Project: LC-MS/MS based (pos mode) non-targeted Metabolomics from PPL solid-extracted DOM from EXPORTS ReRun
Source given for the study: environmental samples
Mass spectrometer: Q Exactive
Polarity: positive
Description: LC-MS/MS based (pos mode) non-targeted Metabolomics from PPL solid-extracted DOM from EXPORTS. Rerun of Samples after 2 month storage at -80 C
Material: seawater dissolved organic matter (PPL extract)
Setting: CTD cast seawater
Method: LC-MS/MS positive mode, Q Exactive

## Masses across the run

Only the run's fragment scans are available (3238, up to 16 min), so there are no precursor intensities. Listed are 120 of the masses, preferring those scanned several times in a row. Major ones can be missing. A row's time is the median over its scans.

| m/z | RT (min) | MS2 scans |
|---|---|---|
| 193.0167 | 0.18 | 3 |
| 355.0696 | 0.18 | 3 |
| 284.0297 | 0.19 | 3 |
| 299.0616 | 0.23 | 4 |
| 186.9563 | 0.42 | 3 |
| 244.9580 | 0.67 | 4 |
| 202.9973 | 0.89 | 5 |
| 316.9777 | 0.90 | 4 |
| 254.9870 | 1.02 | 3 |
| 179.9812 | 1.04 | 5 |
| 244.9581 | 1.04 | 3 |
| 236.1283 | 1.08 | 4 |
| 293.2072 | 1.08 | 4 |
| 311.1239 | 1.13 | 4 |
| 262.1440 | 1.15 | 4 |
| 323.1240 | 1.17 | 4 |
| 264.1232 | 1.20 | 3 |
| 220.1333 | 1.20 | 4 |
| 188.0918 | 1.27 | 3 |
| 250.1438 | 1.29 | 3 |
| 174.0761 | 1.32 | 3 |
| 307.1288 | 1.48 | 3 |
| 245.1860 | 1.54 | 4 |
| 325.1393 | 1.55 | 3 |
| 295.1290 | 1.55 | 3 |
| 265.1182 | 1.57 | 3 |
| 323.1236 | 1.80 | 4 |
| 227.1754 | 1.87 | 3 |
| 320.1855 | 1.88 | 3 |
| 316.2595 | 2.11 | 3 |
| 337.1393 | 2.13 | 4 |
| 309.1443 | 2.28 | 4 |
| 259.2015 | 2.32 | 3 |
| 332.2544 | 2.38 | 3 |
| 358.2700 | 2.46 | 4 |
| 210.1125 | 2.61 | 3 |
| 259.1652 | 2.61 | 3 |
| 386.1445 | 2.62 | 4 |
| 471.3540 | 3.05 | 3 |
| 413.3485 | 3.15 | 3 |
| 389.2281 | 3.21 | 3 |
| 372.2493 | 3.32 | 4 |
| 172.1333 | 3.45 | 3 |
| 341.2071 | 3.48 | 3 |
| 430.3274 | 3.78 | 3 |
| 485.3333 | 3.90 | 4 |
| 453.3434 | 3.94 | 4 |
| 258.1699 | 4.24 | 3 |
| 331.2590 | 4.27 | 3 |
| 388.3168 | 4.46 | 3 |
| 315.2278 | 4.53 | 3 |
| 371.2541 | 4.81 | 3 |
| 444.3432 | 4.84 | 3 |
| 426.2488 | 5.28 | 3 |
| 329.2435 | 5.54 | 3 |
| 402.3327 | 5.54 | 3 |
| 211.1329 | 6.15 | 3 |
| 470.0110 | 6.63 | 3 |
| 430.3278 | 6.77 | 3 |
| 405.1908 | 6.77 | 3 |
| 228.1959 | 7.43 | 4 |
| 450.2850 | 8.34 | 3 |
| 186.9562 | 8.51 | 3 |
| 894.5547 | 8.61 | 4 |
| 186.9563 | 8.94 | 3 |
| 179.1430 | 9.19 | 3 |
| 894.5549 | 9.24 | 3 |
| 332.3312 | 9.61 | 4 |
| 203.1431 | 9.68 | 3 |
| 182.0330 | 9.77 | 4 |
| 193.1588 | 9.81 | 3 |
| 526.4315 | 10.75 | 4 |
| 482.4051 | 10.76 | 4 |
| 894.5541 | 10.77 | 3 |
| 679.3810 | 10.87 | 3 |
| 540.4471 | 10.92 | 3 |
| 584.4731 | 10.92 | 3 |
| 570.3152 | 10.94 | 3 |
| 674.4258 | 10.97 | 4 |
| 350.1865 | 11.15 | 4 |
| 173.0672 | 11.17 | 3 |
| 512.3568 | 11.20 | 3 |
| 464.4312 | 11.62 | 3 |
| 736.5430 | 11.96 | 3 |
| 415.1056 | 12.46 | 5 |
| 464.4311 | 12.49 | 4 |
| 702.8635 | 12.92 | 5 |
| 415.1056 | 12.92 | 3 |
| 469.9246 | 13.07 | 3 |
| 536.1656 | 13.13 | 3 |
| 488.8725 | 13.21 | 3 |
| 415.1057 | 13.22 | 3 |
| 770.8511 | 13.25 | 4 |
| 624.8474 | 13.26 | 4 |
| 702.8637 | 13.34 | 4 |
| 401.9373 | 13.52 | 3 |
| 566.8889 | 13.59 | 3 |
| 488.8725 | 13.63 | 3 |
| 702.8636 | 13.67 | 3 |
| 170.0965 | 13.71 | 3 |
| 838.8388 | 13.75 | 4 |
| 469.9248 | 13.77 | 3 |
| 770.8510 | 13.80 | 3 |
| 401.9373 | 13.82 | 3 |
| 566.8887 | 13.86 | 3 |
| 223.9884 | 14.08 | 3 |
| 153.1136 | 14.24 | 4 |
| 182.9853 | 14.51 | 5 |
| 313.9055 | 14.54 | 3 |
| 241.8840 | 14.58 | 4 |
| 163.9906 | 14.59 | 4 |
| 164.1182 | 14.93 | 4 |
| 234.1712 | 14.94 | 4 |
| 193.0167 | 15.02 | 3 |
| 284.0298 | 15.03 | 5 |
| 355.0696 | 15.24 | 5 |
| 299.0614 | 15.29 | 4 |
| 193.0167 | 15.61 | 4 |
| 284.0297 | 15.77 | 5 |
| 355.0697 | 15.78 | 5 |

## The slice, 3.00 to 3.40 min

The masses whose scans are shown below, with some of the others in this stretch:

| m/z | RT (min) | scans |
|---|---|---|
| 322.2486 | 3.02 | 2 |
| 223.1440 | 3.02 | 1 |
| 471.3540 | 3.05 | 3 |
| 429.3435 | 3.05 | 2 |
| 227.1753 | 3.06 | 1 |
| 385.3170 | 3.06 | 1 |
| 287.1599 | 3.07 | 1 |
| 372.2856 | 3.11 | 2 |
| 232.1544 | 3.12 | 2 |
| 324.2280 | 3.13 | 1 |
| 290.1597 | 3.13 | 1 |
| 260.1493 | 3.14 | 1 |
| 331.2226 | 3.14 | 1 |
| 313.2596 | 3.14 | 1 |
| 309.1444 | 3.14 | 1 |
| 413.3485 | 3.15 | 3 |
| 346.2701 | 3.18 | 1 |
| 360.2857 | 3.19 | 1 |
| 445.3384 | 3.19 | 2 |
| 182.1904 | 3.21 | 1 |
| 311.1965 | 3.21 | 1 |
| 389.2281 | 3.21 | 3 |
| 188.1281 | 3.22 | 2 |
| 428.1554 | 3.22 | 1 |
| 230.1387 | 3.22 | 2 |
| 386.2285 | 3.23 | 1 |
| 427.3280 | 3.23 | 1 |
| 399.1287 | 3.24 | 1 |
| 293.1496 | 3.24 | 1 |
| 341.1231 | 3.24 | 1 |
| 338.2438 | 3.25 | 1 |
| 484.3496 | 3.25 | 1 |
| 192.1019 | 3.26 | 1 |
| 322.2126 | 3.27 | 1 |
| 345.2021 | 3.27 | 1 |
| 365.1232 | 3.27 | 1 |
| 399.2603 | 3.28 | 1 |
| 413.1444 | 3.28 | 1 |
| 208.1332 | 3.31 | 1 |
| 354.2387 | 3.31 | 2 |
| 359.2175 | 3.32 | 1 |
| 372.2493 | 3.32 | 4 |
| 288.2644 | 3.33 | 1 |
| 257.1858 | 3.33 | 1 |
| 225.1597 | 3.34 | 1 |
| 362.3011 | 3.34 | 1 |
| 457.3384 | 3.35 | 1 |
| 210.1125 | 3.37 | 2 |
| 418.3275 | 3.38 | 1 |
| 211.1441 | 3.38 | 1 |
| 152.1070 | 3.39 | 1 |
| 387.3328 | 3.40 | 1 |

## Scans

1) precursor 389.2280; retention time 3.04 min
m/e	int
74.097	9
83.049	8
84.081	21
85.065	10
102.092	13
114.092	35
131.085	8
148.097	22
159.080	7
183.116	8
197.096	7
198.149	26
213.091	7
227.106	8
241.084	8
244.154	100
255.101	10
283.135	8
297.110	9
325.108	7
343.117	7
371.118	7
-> Ion formula probably C18H33N2O7+. This scan alone may not settle the call. Confidence 0.74.
Peaks: 74.097 C4H12N+ | 83.049 C5H7O+ | 84.081 C5H10N+ | 85.065 C5H9O+ | 102.092 C5H12NO+ | 114.092 C6H12NO+ | 148.097 C6H14NO3+ | 159.080 C11H11O+ | 183.116 C14H15+ | 198.149 C11H20NO2+ | 213.091 C14H13O2+ | 244.154 C12H22NO4+

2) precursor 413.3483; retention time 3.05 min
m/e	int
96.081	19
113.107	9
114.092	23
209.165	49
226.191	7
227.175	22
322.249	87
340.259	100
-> By mass alone: 114.092 C6H12NO+, 113.107 C6H13N2+, 96.081 C6H10N+. Formula: undetermined. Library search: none.

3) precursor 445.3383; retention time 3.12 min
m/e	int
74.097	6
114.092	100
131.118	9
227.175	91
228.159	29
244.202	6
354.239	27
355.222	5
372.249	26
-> By mass alone: 131.118 C6H15N2O+, 114.092 C6H12NO+, 74.097 C4H12N+. Formula: undetermined. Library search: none.

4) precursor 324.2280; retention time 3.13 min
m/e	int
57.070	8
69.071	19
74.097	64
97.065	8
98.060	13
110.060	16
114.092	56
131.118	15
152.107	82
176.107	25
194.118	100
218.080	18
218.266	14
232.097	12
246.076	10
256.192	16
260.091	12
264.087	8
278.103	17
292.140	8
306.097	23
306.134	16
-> Ion C17H30N3O3+, likely [M+H]+ of C17H29N3O3; structure open. Confidence 0.80.
Peaks: 57.070 C4H9+ | 69.071 C5H9+ | 74.097 C4H12N+ | 97.065 C6H9O+ | 98.060 C5H8NO+ | 110.060 C6H8NO+ | 114.092 C6H12NO+ | 131.118 C6H15N2O+ | 152.107 C9H14NO+ | 176.107 C11H14NO+ | 194.118 C11H16NO2+ | 256.192 C14H26NO3+ (loss of C3H4N2)

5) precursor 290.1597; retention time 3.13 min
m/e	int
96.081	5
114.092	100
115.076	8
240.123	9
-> Ion C13H24NO6+, likely [M+H]+ of C13H23NO6; structure open. Confidence 0.88.
Peaks: 96.081 C6H10N+ | 114.092 C6H12NO+ | 115.076 C6H11O2+ | 240.123 C12H18NO4+

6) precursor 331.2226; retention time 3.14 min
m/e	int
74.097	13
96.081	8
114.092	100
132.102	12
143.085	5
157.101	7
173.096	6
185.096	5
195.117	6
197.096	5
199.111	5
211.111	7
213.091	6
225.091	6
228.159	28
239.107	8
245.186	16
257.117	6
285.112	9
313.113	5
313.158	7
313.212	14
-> Ion C16H31N2O5+, likely [M+H]+ of C16H30N2O5; structure open. This scan alone may not settle the call. Confidence 0.76.
Peaks: 74.097 C4H12N+ | 96.081 C6H10N+ | 114.092 C6H12NO+ | 132.102 C6H14NO2+ | 143.085 C11H11+ | 157.101 C12H13+ | 173.096 C12H13O+ | 185.096 C13H13O+ | 228.159 C12H22NO3+ | 245.186 C12H25N2O3+ (loss of C4H6O2)

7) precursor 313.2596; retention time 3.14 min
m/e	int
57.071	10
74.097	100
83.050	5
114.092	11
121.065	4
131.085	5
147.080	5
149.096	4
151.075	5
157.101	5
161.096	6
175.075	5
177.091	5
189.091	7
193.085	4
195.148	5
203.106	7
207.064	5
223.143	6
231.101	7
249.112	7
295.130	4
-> By mass alone: 114.092 C6H12NO+, 74.097 C4H12N+, 57.071 C4H9+. Candidate ion formulas, none certain: C16H33N4O2+, score 0.09. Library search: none.

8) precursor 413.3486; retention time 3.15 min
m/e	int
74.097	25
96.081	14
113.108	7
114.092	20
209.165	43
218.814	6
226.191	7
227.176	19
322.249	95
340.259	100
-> Ion C22H45N4O3+, likely [M+H]+ of C22H44N4O3; structure open. This scan alone may not settle the call. Confidence 0.90.
Peaks: 74.097 C4H12N+ | 96.081 C6H10N+ | 113.108 C6H13N2+ | 114.092 C6H12NO+ | 209.165 C12H21N2O+ | 227.176 C12H23N2O2+ | 340.259 C18H34N3O3+ (loss of C4H11N)

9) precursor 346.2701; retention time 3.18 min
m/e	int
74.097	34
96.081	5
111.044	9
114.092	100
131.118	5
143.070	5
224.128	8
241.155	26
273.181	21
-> By mass alone: 114.092 C6H12NO+, 111.044 C6H7O2+, 96.081 C6H10N+, 74.097 C4H12N+. Candidate ion formulas, none certain: C17H36N3O4+, score 0.47. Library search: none.

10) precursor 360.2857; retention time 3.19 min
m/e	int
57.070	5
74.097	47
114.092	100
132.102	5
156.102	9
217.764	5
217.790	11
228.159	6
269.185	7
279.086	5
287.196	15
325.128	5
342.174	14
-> Ion C18H38N3O4+, likely [M+NH4]+ of C18H34N2O4; structure open. Confidence 0.85.
Peaks: 57.070 C4H9+ | 74.097 C4H12N+ | 114.092 C6H12NO+ | 132.102 C6H14NO2+ | 156.102 C8H14NO2+ | 228.159 C12H22NO3+

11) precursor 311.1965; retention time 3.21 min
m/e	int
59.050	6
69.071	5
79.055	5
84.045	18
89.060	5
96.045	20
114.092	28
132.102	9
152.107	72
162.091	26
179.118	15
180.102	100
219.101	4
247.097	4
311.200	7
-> Ion C16H27N2O4+, likely [M+H]+ of C16H26N2O4; structure open. Confidence 0.87.
Peaks: 59.050 C3H7O+ | 69.071 C5H9+ | 79.055 C6H7+ | 84.045 C4H6NO+ | 96.045 C5H6NO+ | 114.092 C6H12NO+ | 132.102 C6H14NO2+ | 152.107 C9H14NO+ | 162.091 C10H12NO+ | 179.118 C10H15N2O+ | 180.102 C10H14NO2+ | 219.101 C13H15O3+ | 311.200 C16H27N2O4+ (precursor)

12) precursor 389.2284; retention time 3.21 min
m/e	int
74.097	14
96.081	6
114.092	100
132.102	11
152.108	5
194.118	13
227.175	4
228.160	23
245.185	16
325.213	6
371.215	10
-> Ion C18H33N2O7+, likely [M+H]+ of C18H32N2O7; structure open. Confidence 0.90.
Peaks: 74.097 C4H12N+ | 96.081 C6H10N+ | 114.092 C6H12NO+ | 132.102 C6H14NO2+ | 152.108 C9H14NO+ | 194.118 C11H16NO2+ | 227.175 C12H23N2O2+ | 228.160 C12H22NO3+ | 325.213 C17H29N2O4+ (loss of CH2O2 + H2O)

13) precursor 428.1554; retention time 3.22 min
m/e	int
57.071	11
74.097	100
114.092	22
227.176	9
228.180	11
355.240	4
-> Ion formula probably C19H26NO10+. Another ion of the same compound would help confirm this. Confidence 0.89.
Peaks: 57.071 C4H9+

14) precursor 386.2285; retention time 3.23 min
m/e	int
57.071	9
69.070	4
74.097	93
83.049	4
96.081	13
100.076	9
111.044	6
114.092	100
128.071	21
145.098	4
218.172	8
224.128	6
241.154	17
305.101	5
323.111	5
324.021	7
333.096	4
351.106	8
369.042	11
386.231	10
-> Ion formula C18H32N3O6+; adduct and structure open. Another ion of the same compound would help confirm this. Confidence 0.96.
Peaks: 57.071 C4H9+ | 69.070 C5H9+ | 74.097 C4H12N+ | 83.049 C5H7O+ | 96.081 C6H10N+ | 100.076 C5H10NO+ | 111.044 C6H7O2+ | 114.092 C6H12NO+ | 128.071 C6H10NO2+ | 145.098 C6H13N2O2+ | 386.231 C18H32N3O6+ (precursor)

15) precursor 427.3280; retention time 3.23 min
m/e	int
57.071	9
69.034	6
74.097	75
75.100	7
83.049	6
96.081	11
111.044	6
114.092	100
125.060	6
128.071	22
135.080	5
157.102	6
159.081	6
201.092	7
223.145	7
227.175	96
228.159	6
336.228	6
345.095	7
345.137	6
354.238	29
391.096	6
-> Ion formula probably C22H43N4O4+. Confidence 0.64.
Peaks: 57.071 C4H9+ | 69.034 C4H5O+ | 74.097 C4H12N+ | 83.049 C5H7O+ | 96.081 C6H10N+ | 111.044 C6H7O2+ | 114.092 C6H12NO+ | 125.060 C7H9O2+ | 128.071 C6H10NO2+ | 135.080 C9H11O+ | 157.102 C12H13+ | 159.081 C11H11O+ | 201.092 C13H13O2+ | 223.145 C12H19N2O2+ | 227.175 C12H23N2O2+ | 228.159 C12H22NO3+

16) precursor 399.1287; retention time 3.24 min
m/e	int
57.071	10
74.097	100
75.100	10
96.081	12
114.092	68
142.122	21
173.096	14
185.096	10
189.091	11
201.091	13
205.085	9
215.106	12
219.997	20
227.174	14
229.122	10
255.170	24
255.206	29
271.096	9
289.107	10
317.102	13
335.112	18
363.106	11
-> Ion formula probably C18H23O10+. This scan alone may not settle the call. Some main peaks are unassigned, so the spectrum may be mixed.

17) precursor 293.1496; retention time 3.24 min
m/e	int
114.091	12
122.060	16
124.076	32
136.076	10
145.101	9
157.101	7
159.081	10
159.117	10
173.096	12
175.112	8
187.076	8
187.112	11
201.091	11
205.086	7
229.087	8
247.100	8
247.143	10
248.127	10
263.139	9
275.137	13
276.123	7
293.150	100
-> Ion C15H21N2O4+, likely [M+H]+ of C15H20N2O4; structure open. Confidence 0.81.
Peaks: 114.091 C6H12NO+ | 122.060 C7H8NO+ | 124.076 C7H10NO+ | 136.076 C8H10NO+ | 145.101 C11H13+ | 157.101 C12H13+ | 159.081 C11H11O+ | 159.117 C12H15+ | 173.096 C12H13O+ | 175.112 C12H15O+ | 187.076 C12H11O2+ | 187.112 C13H15O+ | 201.091 C13H13O2+ (loss of C2H8N2O2) | 205.086 C12H13O3+ (loss of C3H8N2O) | 229.087 C14H13O3+ | 263.139 C14H19N2O3+ (loss of CH2O) | 276.123 C15H18NO4+ (loss of NH3) | 293.150 C15H21N2O4+ (precursor)

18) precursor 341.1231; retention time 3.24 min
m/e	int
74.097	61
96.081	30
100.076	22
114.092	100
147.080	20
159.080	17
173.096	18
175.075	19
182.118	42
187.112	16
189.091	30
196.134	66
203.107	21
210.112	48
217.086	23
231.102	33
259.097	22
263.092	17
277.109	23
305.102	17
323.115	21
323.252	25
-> Ion C16H21O8+, likely [M+H]+ of C16H20O8; structure open. This scan alone may not settle the call. Confidence 0.92.
Peaks: 147.080 C10H11O+ | 159.080 C11H11O+ | 173.096 C12H13O+ | 175.075 C11H11O2+ | 187.112 C13H15O+ | 189.091 C12H13O2+ | 203.107 C13H15O2+ | 217.086 C13H13O3+ | 231.102 C14H15O3+ | 259.097 C15H15O4+ | 263.092 C14H15O5+ (loss of C2H6O3) | 277.109 C15H17O5+ (loss of CH2O2 + H2O) | 305.102 C16H17O6+ (loss of 2 H2O)

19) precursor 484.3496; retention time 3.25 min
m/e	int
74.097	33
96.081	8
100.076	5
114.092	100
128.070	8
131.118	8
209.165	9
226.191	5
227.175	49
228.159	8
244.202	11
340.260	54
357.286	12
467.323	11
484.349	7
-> Ion C24H46N5O5+, likely [M+H]+ of C24H45N5O5; structure open. Confidence 0.91.
Possible structures for C24H45N5O5 [M+H]+ (probability): 19% NC(=O)CCCCCNC(=O)CCCCCNC(=O)CCCCCNC(=O)CCCCC(N)=O (in silico) | 81% other
Peaks: 74.097 C4H12N+ | 96.081 C6H10N+ | 100.076 C5H10NO+ | 114.092 C6H12NO+ | 128.070 C6H10NO2+ | 131.118 C6H15N2O+ | 209.165 C12H21N2O+ | 226.191 C12H24N3O+ | 227.175 C12H23N2O2+ | 244.202 C12H26N3O2+ | 340.260 C18H34N3O3+ | 484.349 C24H46N5O5+ (precursor)

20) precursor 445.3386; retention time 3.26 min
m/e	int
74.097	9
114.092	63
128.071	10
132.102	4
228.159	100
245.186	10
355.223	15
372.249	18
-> By mass alone: 128.071 C6H10NO2+, 114.092 C6H12NO+, 74.097 C4H12N+. Candidate ion formulas, none certain: C22H45N4O5+, score 0.12. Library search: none.

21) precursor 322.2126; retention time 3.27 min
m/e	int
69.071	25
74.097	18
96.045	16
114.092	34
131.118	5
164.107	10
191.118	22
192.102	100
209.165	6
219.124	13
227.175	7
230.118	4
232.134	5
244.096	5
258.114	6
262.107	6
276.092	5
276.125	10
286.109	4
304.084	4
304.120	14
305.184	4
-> Ion formula C17H28N3O3+; adduct and structure open. Confidence 0.98.
Peaks: 69.071 C5H9+ | 74.097 C4H12N+ | 96.045 C5H6NO+ | 114.092 C6H12NO+ | 131.118 C6H15N2O+ | 164.107 C10H14NO+ | 191.118 C11H15N2O+ | 192.102 C11H14NO2+ | 209.165 C12H21N2O+ | 230.118 C14H16NO2+ | 232.134 C14H18NO2+ (loss of C3H10N2O)

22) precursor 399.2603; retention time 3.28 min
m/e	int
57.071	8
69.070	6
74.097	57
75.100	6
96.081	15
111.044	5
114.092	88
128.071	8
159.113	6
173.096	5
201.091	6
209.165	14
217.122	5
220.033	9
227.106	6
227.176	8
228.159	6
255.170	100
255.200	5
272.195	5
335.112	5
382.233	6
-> Ion formula C19H35N4O5+; adduct and structure open. Confidence 0.93.
Peaks: 57.071 C4H9+ | 69.070 C5H9+ | 74.097 C4H12N+ | 96.081 C6H10N+ | 111.044 C6H7O2+ | 114.092 C6H12NO+ | 128.071 C6H10NO2+ | 159.113 C7H15N2O2+ | 173.096 C12H13O+ | 209.165 C12H21N2O+ | 227.176 C12H23N2O2+ | 228.159 C12H22NO3+

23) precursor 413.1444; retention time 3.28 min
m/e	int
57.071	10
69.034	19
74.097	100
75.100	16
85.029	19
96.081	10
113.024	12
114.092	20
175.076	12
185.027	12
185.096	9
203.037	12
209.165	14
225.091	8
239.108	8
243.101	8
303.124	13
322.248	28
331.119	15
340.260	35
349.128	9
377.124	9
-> Ion C19H25O10+, likely [M+H]+ of C19H24O10; structure open. Some main peaks are unassigned, so the spectrum may be mixed.

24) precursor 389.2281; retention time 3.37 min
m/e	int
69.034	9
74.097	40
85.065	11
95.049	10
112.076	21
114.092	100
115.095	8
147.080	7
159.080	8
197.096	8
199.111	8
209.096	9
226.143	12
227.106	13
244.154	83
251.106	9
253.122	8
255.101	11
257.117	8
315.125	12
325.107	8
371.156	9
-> Ion C18H33N2O7+, likely [M+H]+ of C18H32N2O7; structure open. This scan alone may not settle the call. Confidence 0.88.
Peaks: 69.034 C4H5O+ | 74.097 C4H12N+ | 85.065 C5H9O+ | 95.049 C6H7O+ | 112.076 C6H10NO+ | 114.092 C6H12NO+ | 147.080 C10H11O+ | 159.080 C11H11O+ | 209.096 C15H13O+ | 244.154 C12H22NO4+ | 257.117 C16H17O3+

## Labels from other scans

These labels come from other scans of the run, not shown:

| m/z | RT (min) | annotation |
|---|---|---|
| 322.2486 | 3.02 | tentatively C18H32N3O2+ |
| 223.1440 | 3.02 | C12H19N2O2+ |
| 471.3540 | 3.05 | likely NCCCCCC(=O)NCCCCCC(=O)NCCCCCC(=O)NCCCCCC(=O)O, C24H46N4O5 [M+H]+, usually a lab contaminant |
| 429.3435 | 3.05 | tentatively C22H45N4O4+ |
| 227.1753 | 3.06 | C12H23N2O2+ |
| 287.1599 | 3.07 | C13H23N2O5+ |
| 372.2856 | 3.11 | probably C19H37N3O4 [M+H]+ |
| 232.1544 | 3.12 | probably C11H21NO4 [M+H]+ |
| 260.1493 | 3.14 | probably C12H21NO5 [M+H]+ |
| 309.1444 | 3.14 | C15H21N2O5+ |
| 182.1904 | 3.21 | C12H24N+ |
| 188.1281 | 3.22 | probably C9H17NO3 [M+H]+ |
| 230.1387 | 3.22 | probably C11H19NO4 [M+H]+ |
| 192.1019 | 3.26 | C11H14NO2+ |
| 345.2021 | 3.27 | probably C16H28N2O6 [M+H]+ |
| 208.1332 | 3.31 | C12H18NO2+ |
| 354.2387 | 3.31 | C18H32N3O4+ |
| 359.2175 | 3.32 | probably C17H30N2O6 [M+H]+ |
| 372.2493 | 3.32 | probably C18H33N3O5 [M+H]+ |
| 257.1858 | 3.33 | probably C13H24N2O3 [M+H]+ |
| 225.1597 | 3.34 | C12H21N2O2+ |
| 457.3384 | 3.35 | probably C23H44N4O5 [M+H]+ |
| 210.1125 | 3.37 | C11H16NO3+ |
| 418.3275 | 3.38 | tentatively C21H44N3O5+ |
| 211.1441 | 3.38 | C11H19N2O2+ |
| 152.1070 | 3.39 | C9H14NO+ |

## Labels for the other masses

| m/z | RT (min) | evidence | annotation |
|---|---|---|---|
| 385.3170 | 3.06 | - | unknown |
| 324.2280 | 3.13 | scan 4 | probably C17H29N3O3 [M+H]+ |
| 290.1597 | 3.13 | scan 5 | probably C13H23NO6 [M+H]+ |
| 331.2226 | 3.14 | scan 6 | probably C16H30N2O5 [M+H]+ |
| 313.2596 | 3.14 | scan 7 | unknown |
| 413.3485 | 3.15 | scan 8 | probably C22H44N4O3 [M+H]+ |
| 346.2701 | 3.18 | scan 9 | unknown |
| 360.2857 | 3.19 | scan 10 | probably C18H34N2O4 [M+NH4]+ |
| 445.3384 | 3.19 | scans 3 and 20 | unknown |
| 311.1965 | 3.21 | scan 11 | probably C16H26N2O4 [M+H]+ |
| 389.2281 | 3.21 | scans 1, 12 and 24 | probably C18H32N2O7 [M+H]+ |
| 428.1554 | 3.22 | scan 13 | tentatively C19H26NO10+ |
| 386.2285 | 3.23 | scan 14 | probably C18H32N3O6+ |
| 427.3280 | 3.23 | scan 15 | tentatively C22H43N4O4+ |
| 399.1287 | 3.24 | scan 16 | tentatively C18H23O10+ (the spectrum may be mixed) |
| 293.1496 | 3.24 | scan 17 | probably C15H20N2O4 [M+H]+ |
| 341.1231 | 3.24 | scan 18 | probably C16H20O8 [M+H]+ |
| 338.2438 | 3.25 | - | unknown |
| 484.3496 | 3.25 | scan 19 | probably C24H45N5O5 [M+H]+ |
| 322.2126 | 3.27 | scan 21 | C17H28N3O3+ |
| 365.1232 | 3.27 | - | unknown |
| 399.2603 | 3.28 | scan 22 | C19H35N4O5+ |
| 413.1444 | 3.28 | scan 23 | probably C19H24O10 [M+H]+ (the spectrum may be mixed) |
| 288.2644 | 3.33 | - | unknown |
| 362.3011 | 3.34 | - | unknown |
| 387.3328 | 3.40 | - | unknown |